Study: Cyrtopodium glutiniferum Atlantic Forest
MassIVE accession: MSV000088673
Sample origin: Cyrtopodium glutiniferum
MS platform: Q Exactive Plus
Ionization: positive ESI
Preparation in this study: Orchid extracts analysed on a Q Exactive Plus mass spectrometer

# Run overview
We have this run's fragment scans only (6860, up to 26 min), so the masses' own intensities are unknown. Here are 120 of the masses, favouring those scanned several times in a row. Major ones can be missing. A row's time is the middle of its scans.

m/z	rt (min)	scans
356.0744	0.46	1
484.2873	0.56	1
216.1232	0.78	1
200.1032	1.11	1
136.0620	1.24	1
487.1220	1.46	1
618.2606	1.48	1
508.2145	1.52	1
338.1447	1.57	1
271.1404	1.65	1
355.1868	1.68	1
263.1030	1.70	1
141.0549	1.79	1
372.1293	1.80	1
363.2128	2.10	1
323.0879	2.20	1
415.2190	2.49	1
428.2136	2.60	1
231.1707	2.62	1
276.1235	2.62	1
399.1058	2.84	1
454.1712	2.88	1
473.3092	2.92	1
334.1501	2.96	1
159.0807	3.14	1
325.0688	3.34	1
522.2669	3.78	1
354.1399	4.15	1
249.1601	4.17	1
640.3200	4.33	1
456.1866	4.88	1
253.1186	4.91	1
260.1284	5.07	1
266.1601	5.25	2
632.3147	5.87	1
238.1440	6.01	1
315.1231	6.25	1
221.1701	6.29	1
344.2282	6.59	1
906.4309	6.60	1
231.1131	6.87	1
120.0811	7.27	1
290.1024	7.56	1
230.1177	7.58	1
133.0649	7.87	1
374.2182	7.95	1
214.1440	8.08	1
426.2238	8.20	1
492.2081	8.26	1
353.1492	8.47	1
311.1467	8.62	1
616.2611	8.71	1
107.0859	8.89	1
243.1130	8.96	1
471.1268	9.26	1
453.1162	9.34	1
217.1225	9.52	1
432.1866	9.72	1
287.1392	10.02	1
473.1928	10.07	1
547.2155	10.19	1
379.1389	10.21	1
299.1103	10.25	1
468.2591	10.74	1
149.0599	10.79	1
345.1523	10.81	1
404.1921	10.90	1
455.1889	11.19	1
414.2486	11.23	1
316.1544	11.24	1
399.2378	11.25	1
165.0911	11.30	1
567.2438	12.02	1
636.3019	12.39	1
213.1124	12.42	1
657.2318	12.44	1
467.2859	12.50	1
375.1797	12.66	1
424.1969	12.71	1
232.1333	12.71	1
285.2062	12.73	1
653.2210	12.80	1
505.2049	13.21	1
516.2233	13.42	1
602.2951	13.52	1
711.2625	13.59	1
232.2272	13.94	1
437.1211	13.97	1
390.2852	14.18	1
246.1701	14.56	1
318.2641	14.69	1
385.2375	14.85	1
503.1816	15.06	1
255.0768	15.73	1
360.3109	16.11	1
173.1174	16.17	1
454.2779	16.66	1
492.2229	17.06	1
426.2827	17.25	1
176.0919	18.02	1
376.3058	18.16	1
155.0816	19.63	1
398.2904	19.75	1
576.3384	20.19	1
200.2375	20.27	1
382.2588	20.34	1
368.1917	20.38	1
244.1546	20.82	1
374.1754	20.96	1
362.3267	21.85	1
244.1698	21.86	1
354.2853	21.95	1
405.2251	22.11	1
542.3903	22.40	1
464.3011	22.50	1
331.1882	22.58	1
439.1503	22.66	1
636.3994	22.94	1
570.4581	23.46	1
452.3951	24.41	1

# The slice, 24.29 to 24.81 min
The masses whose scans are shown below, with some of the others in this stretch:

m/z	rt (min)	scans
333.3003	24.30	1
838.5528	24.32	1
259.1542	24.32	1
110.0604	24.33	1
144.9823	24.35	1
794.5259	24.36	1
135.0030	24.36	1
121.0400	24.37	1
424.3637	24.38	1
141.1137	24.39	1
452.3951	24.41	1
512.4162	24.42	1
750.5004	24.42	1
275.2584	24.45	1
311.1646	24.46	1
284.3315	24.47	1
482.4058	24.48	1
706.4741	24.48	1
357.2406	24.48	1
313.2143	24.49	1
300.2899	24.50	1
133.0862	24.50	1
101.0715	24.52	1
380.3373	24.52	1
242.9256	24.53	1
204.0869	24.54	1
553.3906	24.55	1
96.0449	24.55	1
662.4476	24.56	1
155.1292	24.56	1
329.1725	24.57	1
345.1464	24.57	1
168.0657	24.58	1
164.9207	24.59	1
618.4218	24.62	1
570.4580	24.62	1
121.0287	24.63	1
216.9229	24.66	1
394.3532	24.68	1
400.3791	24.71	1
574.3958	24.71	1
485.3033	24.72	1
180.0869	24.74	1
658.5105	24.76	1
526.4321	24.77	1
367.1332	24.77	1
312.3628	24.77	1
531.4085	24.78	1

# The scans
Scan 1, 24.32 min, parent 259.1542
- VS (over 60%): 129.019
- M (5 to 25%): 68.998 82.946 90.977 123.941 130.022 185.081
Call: Likely formula C13H22O5 ([M+H]+, ion C13H23O5+). Confidence 0.97.
Chance of each structure for C13H22O5 [M+H]+:
- dibutyl 3-oxopentanedioate, CCCCOC(=O)CC(=O)CC(=O)OCCCC: 0.09
- dibutyl 2-acetylpropanedioate, CCCCOC(=O)C(C(C)=O)C(=O)OCCCC: 0.09
- none of these: 0.82
Peaks:
- m/z 185.081 C9H13O4+ (loss of C4H10O)
- m/z 129.019 C5H5O4+
- m/z 68.998 C3HO2+

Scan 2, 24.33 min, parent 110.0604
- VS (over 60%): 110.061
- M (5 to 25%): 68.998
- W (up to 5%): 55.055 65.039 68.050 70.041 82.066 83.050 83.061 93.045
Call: The ion is C6H8NO+. Confidence 0.95.
Peaks:
- m/z 110.061 C6H8NO+ precursor
- m/z 83.050 C5H7O+ (loss of HCN)
- m/z 82.066 C5H8N+ (loss of CO)
- m/z 68.050 C4H6N+ (loss of C2H2O)
- m/z 65.039 C5H5+ (loss of CH3NO)
- m/z 55.055 C4H7+ (loss of C2HNO)

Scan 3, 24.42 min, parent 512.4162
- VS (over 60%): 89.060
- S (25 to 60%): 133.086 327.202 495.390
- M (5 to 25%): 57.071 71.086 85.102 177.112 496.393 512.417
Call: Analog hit: Polidocanol | CCCCCCCCCCCCOCCOCCOCCOCCOCCOCCOCCOCCOCCO | [M+NH4]+ | delta -88.0524 | -C4H8O2. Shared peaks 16, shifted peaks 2. So [M+NH4]+ of C26H54O8. The link is tentative.
Peaks:
- m/z 512.417 C26H58NO8+ precursor
- m/z 495.390 C26H55O8+ (loss of NH3)
- m/z 327.202 C14H31O8+
- m/z 177.112 C8H17O4+
- m/z 133.086 C6H13O3+
- m/z 89.060 C4H9O2+
- m/z 85.102 C6H13+
- m/z 71.086 C5H11+
- m/z 57.071 C4H9+

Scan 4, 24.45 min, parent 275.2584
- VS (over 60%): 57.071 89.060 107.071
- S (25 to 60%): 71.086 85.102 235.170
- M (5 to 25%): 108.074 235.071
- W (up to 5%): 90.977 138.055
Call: [M+H]+ of C16H34O3; probably 2-(2-dodecoxyethoxy)ethanol, CCCCCCCCCCCCOCCOCCO or a near isomer. Confidence 0.75.
Peaks:
- m/z 107.071 C4H11O3+
- m/z 85.102 C6H13+
- m/z 71.086 C5H11+
- m/z 57.071 C4H9+

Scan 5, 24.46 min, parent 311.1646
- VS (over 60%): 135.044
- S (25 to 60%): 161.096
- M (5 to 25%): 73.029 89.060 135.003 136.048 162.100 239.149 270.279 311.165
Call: Level 3: C20H22O3 | [M+H]+ | Avobenzone or isomer | COc1ccc(C(=O)CC(=O)c2ccc(C(C)(C)C)cc2)cc1.
Peaks:
- m/z 311.165 C20H23O3+ precursor
- m/z 161.096 C11H13O+
- m/z 135.044 C8H7O2+
- m/z 73.029 C3H5O2+

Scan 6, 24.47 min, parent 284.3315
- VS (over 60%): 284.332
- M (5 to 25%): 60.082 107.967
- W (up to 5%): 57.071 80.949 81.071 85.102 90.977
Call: Likely formula C19H42N ([M]+, ion C19H42N+). Confidence 0.99. Likely class: Organonitrogen compounds.
Peaks:
- m/z 284.332 C19H42N+ precursor
- m/z 85.102 C6H13+
- m/z 60.082 C3H10N+
- m/z 57.071 C4H9+

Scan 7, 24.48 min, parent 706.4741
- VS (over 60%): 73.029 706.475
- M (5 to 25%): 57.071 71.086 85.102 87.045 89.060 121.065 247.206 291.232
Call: Likely formula C36H64O12 ([M+NH4]+, ion C36H68NO12+). Confidence 0.93.
Chance of each structure for C36H64O12 [M+NH4]+:
- CCCCCCCCCc1ccc(OCCOCCOCCOCCOCCOCCOCCOCCOCCOCCOC=O)cc1 (in silico): 0.15
- CCCCCCCCCc1ccc(OCCOCCOCCOCCOCCOCCOCCOCCOCCOCC(=O)OC)cc1: 0.08
- CCCCCCCCCc1ccc(OCCOCCOCCOCCOCCOCCOCCOCCOCCOCCC(=O)O)cc1: 0.07
- none of these: 0.70
Peaks:
- m/z 706.475 C36H68NO12+ precursor
- m/z 121.065 C8H9O+
- m/z 89.060 C4H9O2+
- m/z 87.045 C4H7O2+
- m/z 85.102 C6H13+
- m/z 73.029 C3H5O2+
- m/z 71.086 C5H11+
- m/z 57.071 C4H9+

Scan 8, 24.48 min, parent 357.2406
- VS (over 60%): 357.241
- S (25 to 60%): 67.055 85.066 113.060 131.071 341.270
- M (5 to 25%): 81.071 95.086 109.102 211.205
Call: [M+K]+ of C18H38O4; probably Triethylene Glycol Monododecyl Ether, CCCCCCCCCCCCOCCOCCOCCO or a near isomer. Confidence 0.71. Likely class: Organooxygen compounds. Another ion of the same compound would help confirm this.
Peaks:
- m/z 357.241 C18H38KO4+ precursor
- m/z 131.071 C6H11O3+
- m/z 113.060 C6H9O2+
- m/z 109.102 C8H13+
- m/z 95.086 C7H11+
- m/z 85.066 C5H9O+
- m/z 81.071 C6H9+
- m/z 67.055 C5H7+

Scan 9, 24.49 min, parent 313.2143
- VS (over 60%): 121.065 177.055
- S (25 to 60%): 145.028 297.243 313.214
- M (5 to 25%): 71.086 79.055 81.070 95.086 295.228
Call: Elutes with scan 4, and the two masses fit one molecule, C16H34O3, as [M+H]+ there and [M+K]+ here. That would make the ion C16H34KO3+.

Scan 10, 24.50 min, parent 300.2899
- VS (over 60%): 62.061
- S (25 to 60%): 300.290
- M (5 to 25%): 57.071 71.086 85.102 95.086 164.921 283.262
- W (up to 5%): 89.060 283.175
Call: [M+H]+ of C18H37NO2; probably Palmitoylethanolamide, CCCCCCCCCCCCCCCC(=O)NCCO or a near isomer. Confidence 0.86. Likely class: Organonitrogen compounds.
Peaks:
- m/z 300.290 C18H38NO2+ precursor
- m/z 95.086 C7H11+
- m/z 85.102 C6H13+
- m/z 71.086 C5H11+
- m/z 62.061 C2H8NO+
- m/z 57.071 C4H9+

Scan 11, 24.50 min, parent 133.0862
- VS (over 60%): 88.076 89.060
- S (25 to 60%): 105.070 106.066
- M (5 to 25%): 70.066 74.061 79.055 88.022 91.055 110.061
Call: Neutral losses: 3 H2O to 79.055. By mass alone: 89.060 C4H9O2+, 88.076 C4H10NO+, 74.061 C3H8NO+, 70.066 C4H8N+. Often a marker: 89.060 (polyethylene glycol unit), 70.066 (proline immonium); isomers are possible.

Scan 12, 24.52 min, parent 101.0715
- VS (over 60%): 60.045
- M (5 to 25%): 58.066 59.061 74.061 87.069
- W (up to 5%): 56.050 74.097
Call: The ion is C4H9N2O+. Confidence 1.00.
Peaks:
- m/z 74.061 C3H8NO+ (loss of HCN)
- m/z 60.045 C2H6NO+ (loss of C2H3N)
- m/z 59.061 C2H7N2+ (loss of C2H2O)
- m/z 58.066 C3H8N+ (loss of HNCO)
- m/z 56.050 C3H6N+ (loss of CH3NO)

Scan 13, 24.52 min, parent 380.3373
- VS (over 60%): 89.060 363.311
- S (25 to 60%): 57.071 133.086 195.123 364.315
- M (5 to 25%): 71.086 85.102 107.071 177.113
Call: [M+NH4]+ of C20H42O5: 3,6,9,12-Tetraoxatetracosan-1-ol, CCCCCCCCCCCCOCCOCCOCCOCCO, or an isomer much like it. Confidence 0.96. Likely class: Organooxygen compounds.
Chance of each structure for C20H42O5 [M+NH4]+:
- 3,6,9,12-Tetraoxatetracosan-1-ol, CCCCCCCCCCCCOCCOCCOCCOCCO: 0.38
- 2-[2-[2-[2-(9-methylundecoxy)ethoxy]ethoxy]ethoxy]ethanol, CCC(C)CCCCCCCCOCCOCCOCCOCCO: 0.03
- 2-[2-[2-[2-(10-methylundecoxy)ethoxy]ethoxy]ethoxy]ethanol, CC(C)CCCCCCCCCOCCOCCOCCOCCO: 0.03
- none of these: 0.56
Peaks:
- m/z 363.311 C20H43O5+ (loss of NH3)
- m/z 195.123 C8H19O5+
- m/z 107.071 C4H11O3+
- m/z 85.102 C6H13+
- m/z 71.086 C5H11+
- m/z 57.071 C4H9+

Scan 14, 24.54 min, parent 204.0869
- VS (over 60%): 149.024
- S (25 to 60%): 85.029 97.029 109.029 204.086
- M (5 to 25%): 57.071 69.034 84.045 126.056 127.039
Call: The ion is C8H14NO5+. Confidence 0.99.
Peaks:
- m/z 204.086 C8H14NO5+ precursor
- m/z 127.039 C6H7O3+ (loss of C2H7NO2)
- m/z 126.056 C6H8NO2+ (loss of C2H6O3)
- m/z 109.029 C6H5O2+
- m/z 97.029 C5H5O2+
- m/z 85.029 C4H5O2+
- m/z 84.045 C4H6NO+
- m/z 69.034 C4H5O+
- m/z 57.071 C4H9+

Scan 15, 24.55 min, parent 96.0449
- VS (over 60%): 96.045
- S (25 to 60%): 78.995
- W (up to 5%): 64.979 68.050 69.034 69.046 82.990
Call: Neutral losses: HCN to 69.034. By mass alone: 69.034 C4H5O+, 68.050 C4H6N+.

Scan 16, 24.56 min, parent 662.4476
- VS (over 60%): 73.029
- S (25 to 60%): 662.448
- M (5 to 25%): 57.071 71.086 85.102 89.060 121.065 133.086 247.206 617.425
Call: Likely formula C34H60O11 ([M+NH4]+, ion C34H64NO11+). Confidence 0.90. Likely class: Benzene and substituted derivatives.
Chance of each structure for C34H60O11 [M+NH4]+:
- CCCCCCCCCc1ccc(OCCOCCOCCOCCOCCOCCOCCOCCOCCOC=O)cc1 (in silico): 0.14
- CCCCCCCCCc1ccc(OCCOCCOCCOCCOCCOCCOCCOCCOCCC(=O)O)cc1: 0.13
- CCCCCCCCCc1ccc(OCCOCCOCCOCCOCCOCCOCCOCCOCC(=O)OC)cc1: 0.05
- none of these: 0.68
Peaks:
- m/z 662.448 C34H64NO11+ precursor
- m/z 247.206 C17H27O+
- m/z 133.086 C6H13O3+
- m/z 121.065 C8H9O+
- m/z 89.060 C4H9O2+
- m/z 85.102 C6H13+
- m/z 73.029 C3H5O2+
- m/z 71.086 C5H11+
- m/z 57.071 C4H9+

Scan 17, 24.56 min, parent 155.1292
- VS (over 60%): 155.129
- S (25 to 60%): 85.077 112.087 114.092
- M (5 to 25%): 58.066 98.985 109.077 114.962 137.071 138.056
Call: Likely formula C7H14N4 ([M+H]+, ion C7H15N4+). Confidence 0.77.
Peaks:
- m/z 155.129 C7H15N4+ precursor
- m/z 112.087 C5H10N3+ (loss of C2H5N)
- m/z 109.077 C6H9N2+ (loss of CH6N2)
- m/z 85.077 C4H9N2+ (loss of C3H6N2)
- m/z 58.066 C3H8N+ (loss of C4H7N3)

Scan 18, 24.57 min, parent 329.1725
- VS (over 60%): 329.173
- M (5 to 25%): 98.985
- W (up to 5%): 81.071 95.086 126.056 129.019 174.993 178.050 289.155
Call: Likely formula C18H26O4 ([M+Na]+, ion C18H26NaO4+). Confidence 0.92. Likely class: Benzene and substituted derivatives. Another ion of the same compound would help confirm this.
Peaks:
- m/z 329.173 C18H26NaO4+ precursor
- m/z 129.019 C5H5O4+
- m/z 95.086 C7H11+
- m/z 81.071 C6H9+

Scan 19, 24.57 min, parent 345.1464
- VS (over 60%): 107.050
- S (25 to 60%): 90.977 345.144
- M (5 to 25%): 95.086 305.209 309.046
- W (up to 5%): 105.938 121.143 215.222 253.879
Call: Appears at about the same time as scan 18, and the two masses fit one molecule, C18H26O4, as [M+Na]+ there and [M+K]+ here. That would make the ion C18H26KO4+.
Peaks:
- m/z 345.144 C18H26KO4+ precursor
- m/z 107.050 C7H7O+
- m/z 95.086 C7H11+

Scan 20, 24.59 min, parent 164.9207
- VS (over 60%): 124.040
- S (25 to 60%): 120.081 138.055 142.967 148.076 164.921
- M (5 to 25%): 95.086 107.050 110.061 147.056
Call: No annotation.

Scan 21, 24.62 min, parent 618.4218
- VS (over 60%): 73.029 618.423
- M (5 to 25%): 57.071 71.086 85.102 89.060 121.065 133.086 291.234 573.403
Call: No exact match. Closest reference: Nonoxynol-9, CCCCCCCCCc1ccc(OCCOCCOCCOCCOCCOCCOCCOCCOCCO)cc1 ([M+NH4]+ 634.4525), shifted by -16.0313 (-CH4). 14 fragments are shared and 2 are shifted. That gives C32H56O10 ([M+NH4]+). The formula is firmer than the structure.
Peaks:
- m/z 618.423 C32H60NO10+ precursor
- m/z 133.086 C6H13O3+
- m/z 121.065 C8H9O+
- m/z 89.060 C4H9O2+
- m/z 85.102 C6H13+
- m/z 73.029 C3H5O2+
- m/z 71.086 C5H11+
- m/z 57.071 C4H9+

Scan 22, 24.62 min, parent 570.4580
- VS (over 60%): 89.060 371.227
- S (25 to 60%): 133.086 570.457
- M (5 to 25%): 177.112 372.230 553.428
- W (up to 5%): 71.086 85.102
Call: Likely formula C29H60O9 ([M+NH4]+, ion C29H64NO9+). Confidence 0.92. Likely class: Organooxygen compounds.
Chance of each structure for C29H60O9 [M+NH4]+:
- CCCCCCCCCCCC(C)OCCOCCOCCOCCOCCOCCOCCOCCO: 0.26
- CCCCCCCCCCCCCOCCOCCOCCOCCOCCOCCOCCOCCO: 0.14
- CCCCCCCCCCC(CC)OCCOCCOCCOCCOCCOCCOCCOCCO (in silico): 0.04
- CCCCCCC(CCCCCC)OCCOCCOCCOCCOCCOCCOCCOCCO (in silico): 0.03
- none of these: 0.53
Peaks:
- m/z 570.457 C29H64NO9+ precursor
- m/z 177.112 C8H17O4+
- m/z 133.086 C6H13O3+
- m/z 89.060 C4H9O2+
- m/z 85.102 C6H13+
- m/z 71.086 C5H11+

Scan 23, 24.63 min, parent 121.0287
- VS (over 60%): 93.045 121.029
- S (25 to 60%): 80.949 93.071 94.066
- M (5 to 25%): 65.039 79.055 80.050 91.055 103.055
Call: The ion is C7H5O2+.

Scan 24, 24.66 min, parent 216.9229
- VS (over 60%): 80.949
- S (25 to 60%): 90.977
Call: Likely salt cluster ion: C2H2O4ClNa4+. Confidence 0.97.

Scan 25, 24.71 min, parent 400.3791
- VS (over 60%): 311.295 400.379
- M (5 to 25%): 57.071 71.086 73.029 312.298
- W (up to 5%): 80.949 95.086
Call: Likely formula C24H50NO3 ([M]+, ion C24H50NO3+). Confidence 0.80.
Chance of each structure for C24H50NO3 [M]+:
- 2-hydroxyethyl-dimethyl-(2-octadecanoyloxyethyl)azanium, CCCCCCCCCCCCCCCCCC(=O)OCC[N+](C)(C)CCO: 0.49
- none of these: 0.51
Peaks:
- m/z 400.379 C24H50NO3+ precursor
- m/z 311.295 C20H39O2+ (loss of C4H11NO)
- m/z 95.086 C7H11+
- m/z 73.029 C3H5O2+
- m/z 71.086 C5H11+
- m/z 57.071 C4H9+

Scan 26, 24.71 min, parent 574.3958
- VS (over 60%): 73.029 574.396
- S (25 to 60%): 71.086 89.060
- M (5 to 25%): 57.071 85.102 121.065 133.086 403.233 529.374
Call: Tentatively CCCCCCCCCc1ccc(OCCOCCOCCOCCOCCOCCOCCC(=O)O)cc1 or a related isomer (C30H52O9, [M+NH4]+). Confidence 0.52.
Chance of each structure for C30H52O9 [M+NH4]+:
- CCCCCCCCCc1ccc(OCCOCCOCCOCCOCCOCCOCCC(=O)O)cc1: 0.21
- CCCCCCCCCc1ccc(OCCOCCOCCOCCOCCOCCOCCOC=O)cc1 (in silico): 0.05
- none of these: 0.74
Peaks:
- m/z 574.396 C30H56NO9+ precursor
- m/z 133.086 C6H13O3+
- m/z 121.065 C8H9O+
- m/z 89.060 C4H9O2+
- m/z 85.102 C6H13+
- m/z 73.029 C3H5O2+
- m/z 71.086 C5H11+
- m/z 57.071 C4H9+

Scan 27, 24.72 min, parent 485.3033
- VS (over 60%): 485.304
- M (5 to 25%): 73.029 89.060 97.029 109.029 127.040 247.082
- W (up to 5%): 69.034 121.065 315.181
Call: By mass alone: 127.040 C6H7O3+, 121.065 C8H9O+, 109.029 C6H5O2+, 97.029 C5H5O2+, 89.060 C4H9O2+, 73.029 C3H5O2+, 69.034 C4H5O+. Often a marker: 89.060 (polyethylene glycol unit); isomers are possible.

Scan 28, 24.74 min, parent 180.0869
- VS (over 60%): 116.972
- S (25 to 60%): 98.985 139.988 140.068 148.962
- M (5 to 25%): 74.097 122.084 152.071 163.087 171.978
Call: Likely formula C6H13NO5 ([M+H]+, ion C6H14NO5+). Some main peaks are unassigned, so the spectrum may be mixed.

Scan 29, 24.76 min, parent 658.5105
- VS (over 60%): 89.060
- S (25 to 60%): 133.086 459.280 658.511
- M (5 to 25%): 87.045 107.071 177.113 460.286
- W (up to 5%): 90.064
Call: Likely formula C33H68O11 ([M+NH4]+, ion C33H72NO11+). Confidence 0.77. Likely class: Organooxygen compounds.
Chance of each structure for C33H68O11 [M+NH4]+:
- C13-Alcohol-10-ethoxylate, CCCCCCCCCCCCCOCCOCCOCCOCCOCCOCCOCCOCCOCCOCCO: 0.23
- CCCCCCCCCCCC(C)OCCOCCOCCOCCOCCOCCOCCOCCOCCOCCO: 0.20
- CC(C)CCCCCCCCCCOCCOCCOCCOCCOCCOCCOCCOCCOCCOCCO: 0.05
- none of these: 0.52
Peaks:
- m/z 658.511 C33H72NO11+ precursor
- m/z 459.280 C20H43O11+
- m/z 177.113 C8H17O4+
- m/z 133.086 C6H13O3+
- m/z 107.071 C4H11O3+
- m/z 89.060 C4H9O2+
- m/z 87.045 C4H7O2+

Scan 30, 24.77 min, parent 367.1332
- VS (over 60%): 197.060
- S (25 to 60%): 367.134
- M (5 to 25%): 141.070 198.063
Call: Likely formula C25H18O3 ([M+H]+, ion C25H19O3+). Confidence 0.98. Likely class: Benzene and substituted derivatives.
Chance of each structure for C25H18O3 [M+H]+:
- bis(4-phenoxyphenyl)methanone, O=C(c1ccc(Oc2ccccc2)cc1)c1ccc(Oc2ccccc2)cc1: 0.46
- bis[4-(4-hydroxyphenyl)phenyl]methanone, O=C(c1ccc(-c2ccc(O)cc2)cc1)c1ccc(-c2ccc(O)cc2)cc1: 0.03
- none of these: 0.51
Peaks:
- m/z 367.134 C25H19O3+ precursor
- m/z 197.060 C13H9O2+
- m/z 141.070 C11H9+

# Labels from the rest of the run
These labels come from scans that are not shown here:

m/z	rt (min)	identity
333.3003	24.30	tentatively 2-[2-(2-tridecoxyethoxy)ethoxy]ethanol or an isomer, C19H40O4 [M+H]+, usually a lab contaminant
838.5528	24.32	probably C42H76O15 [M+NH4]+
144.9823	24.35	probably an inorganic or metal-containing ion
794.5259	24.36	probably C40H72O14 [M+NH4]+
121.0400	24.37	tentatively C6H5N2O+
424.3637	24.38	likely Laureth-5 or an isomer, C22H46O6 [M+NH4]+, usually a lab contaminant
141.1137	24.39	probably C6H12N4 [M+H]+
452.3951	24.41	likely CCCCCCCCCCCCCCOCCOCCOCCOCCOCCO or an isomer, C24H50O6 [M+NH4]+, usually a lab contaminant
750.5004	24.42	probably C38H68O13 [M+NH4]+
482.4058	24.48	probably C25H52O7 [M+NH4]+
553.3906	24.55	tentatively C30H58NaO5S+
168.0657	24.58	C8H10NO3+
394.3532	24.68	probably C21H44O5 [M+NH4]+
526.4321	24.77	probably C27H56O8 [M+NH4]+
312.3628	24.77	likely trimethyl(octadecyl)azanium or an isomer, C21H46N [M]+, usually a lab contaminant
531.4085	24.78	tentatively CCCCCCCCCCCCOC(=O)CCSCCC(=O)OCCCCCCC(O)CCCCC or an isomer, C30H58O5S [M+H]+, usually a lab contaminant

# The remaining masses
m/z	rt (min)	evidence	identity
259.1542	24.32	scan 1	probably C13H22O5 [M+H]+
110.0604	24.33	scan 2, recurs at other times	C6H8NO+ (perhaps background, or a peak's tail)
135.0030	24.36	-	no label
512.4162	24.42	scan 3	probably C26H54O8 [M+NH4]+
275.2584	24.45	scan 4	likely 2-(2-dodecoxyethoxy)ethanol or an isomer, C16H34O3 [M+H]+, usually a lab contaminant
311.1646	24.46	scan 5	tentatively Avobenzone or an isomer, C20H22O3 [M+H]+
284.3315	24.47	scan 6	probably C19H42N [M]+
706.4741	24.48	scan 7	probably C36H64O12 [M+NH4]+
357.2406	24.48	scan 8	likely Triethylene Glycol Monododecyl Ether or an isomer, C18H38O4 [M+K]+, usually a lab contaminant
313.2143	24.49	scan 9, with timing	probably [M+K]+ of the molecule that gives 275.2584 (likely 2-(2-dodecoxyethoxy)ethanol or an isomer), usually a lab contaminant
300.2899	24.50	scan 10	likely Palmitoylethanolamide or an isomer, C18H37NO2 [M+H]+
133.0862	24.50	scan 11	no label
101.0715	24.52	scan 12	C4H9N2O+
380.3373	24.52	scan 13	3,6,9,12-Tetraoxatetracosan-1-ol or an isomer, C20H42O5 [M+NH4]+, usually a lab contaminant
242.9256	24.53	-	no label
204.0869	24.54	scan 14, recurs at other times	C8H14NO5+ (perhaps background, or a peak's tail)
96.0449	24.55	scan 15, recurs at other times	no label (perhaps background, or a peak's tail)
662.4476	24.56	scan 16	probably C34H60O11 [M+NH4]+
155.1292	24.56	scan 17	probably C7H14N4 [M+H]+
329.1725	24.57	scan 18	probably C18H26O4 [M+Na]+
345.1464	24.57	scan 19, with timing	probably [M+K]+ of the molecule that gives 329.1725 (C18H26O4)
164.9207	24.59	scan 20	no label
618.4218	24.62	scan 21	probably C32H56O10 [M+NH4]+
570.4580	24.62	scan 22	probably C29H60O9 [M+NH4]+
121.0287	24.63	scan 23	probably C7H5O2+
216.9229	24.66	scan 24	probably a salt cluster ion
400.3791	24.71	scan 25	probably C24H50NO3 [M]+
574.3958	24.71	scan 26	tentatively CCCCCCCCCc1ccc(OCCOCCOCCOCCOCCOCCOCCC(=O)O)cc1 or an isomer, C30H52O9 [M+NH4]+, usually a lab contaminant
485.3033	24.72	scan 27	no label
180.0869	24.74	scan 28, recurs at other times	probably C6H13NO5 [M+H]+ (the spectrum may be mixed) (perhaps background, or a peak's tail)
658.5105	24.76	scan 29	probably C33H68O11 [M+NH4]+
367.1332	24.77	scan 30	probably C25H18O3 [M+H]+

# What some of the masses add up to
- At 24.45 min, 2 masses probably come from one molecule, likely 2-(2-dodecoxyethoxy)ethanol or an isomer (C16H34O3), usually a lab contaminant: 275.2584 [M+H]+ and 313.2143 [M+K]+.
- At 24.57 min, 2 masses probably come from one molecule, C18H26O4: 329.1725 [M+Na]+ and 345.1464 [M+K]+.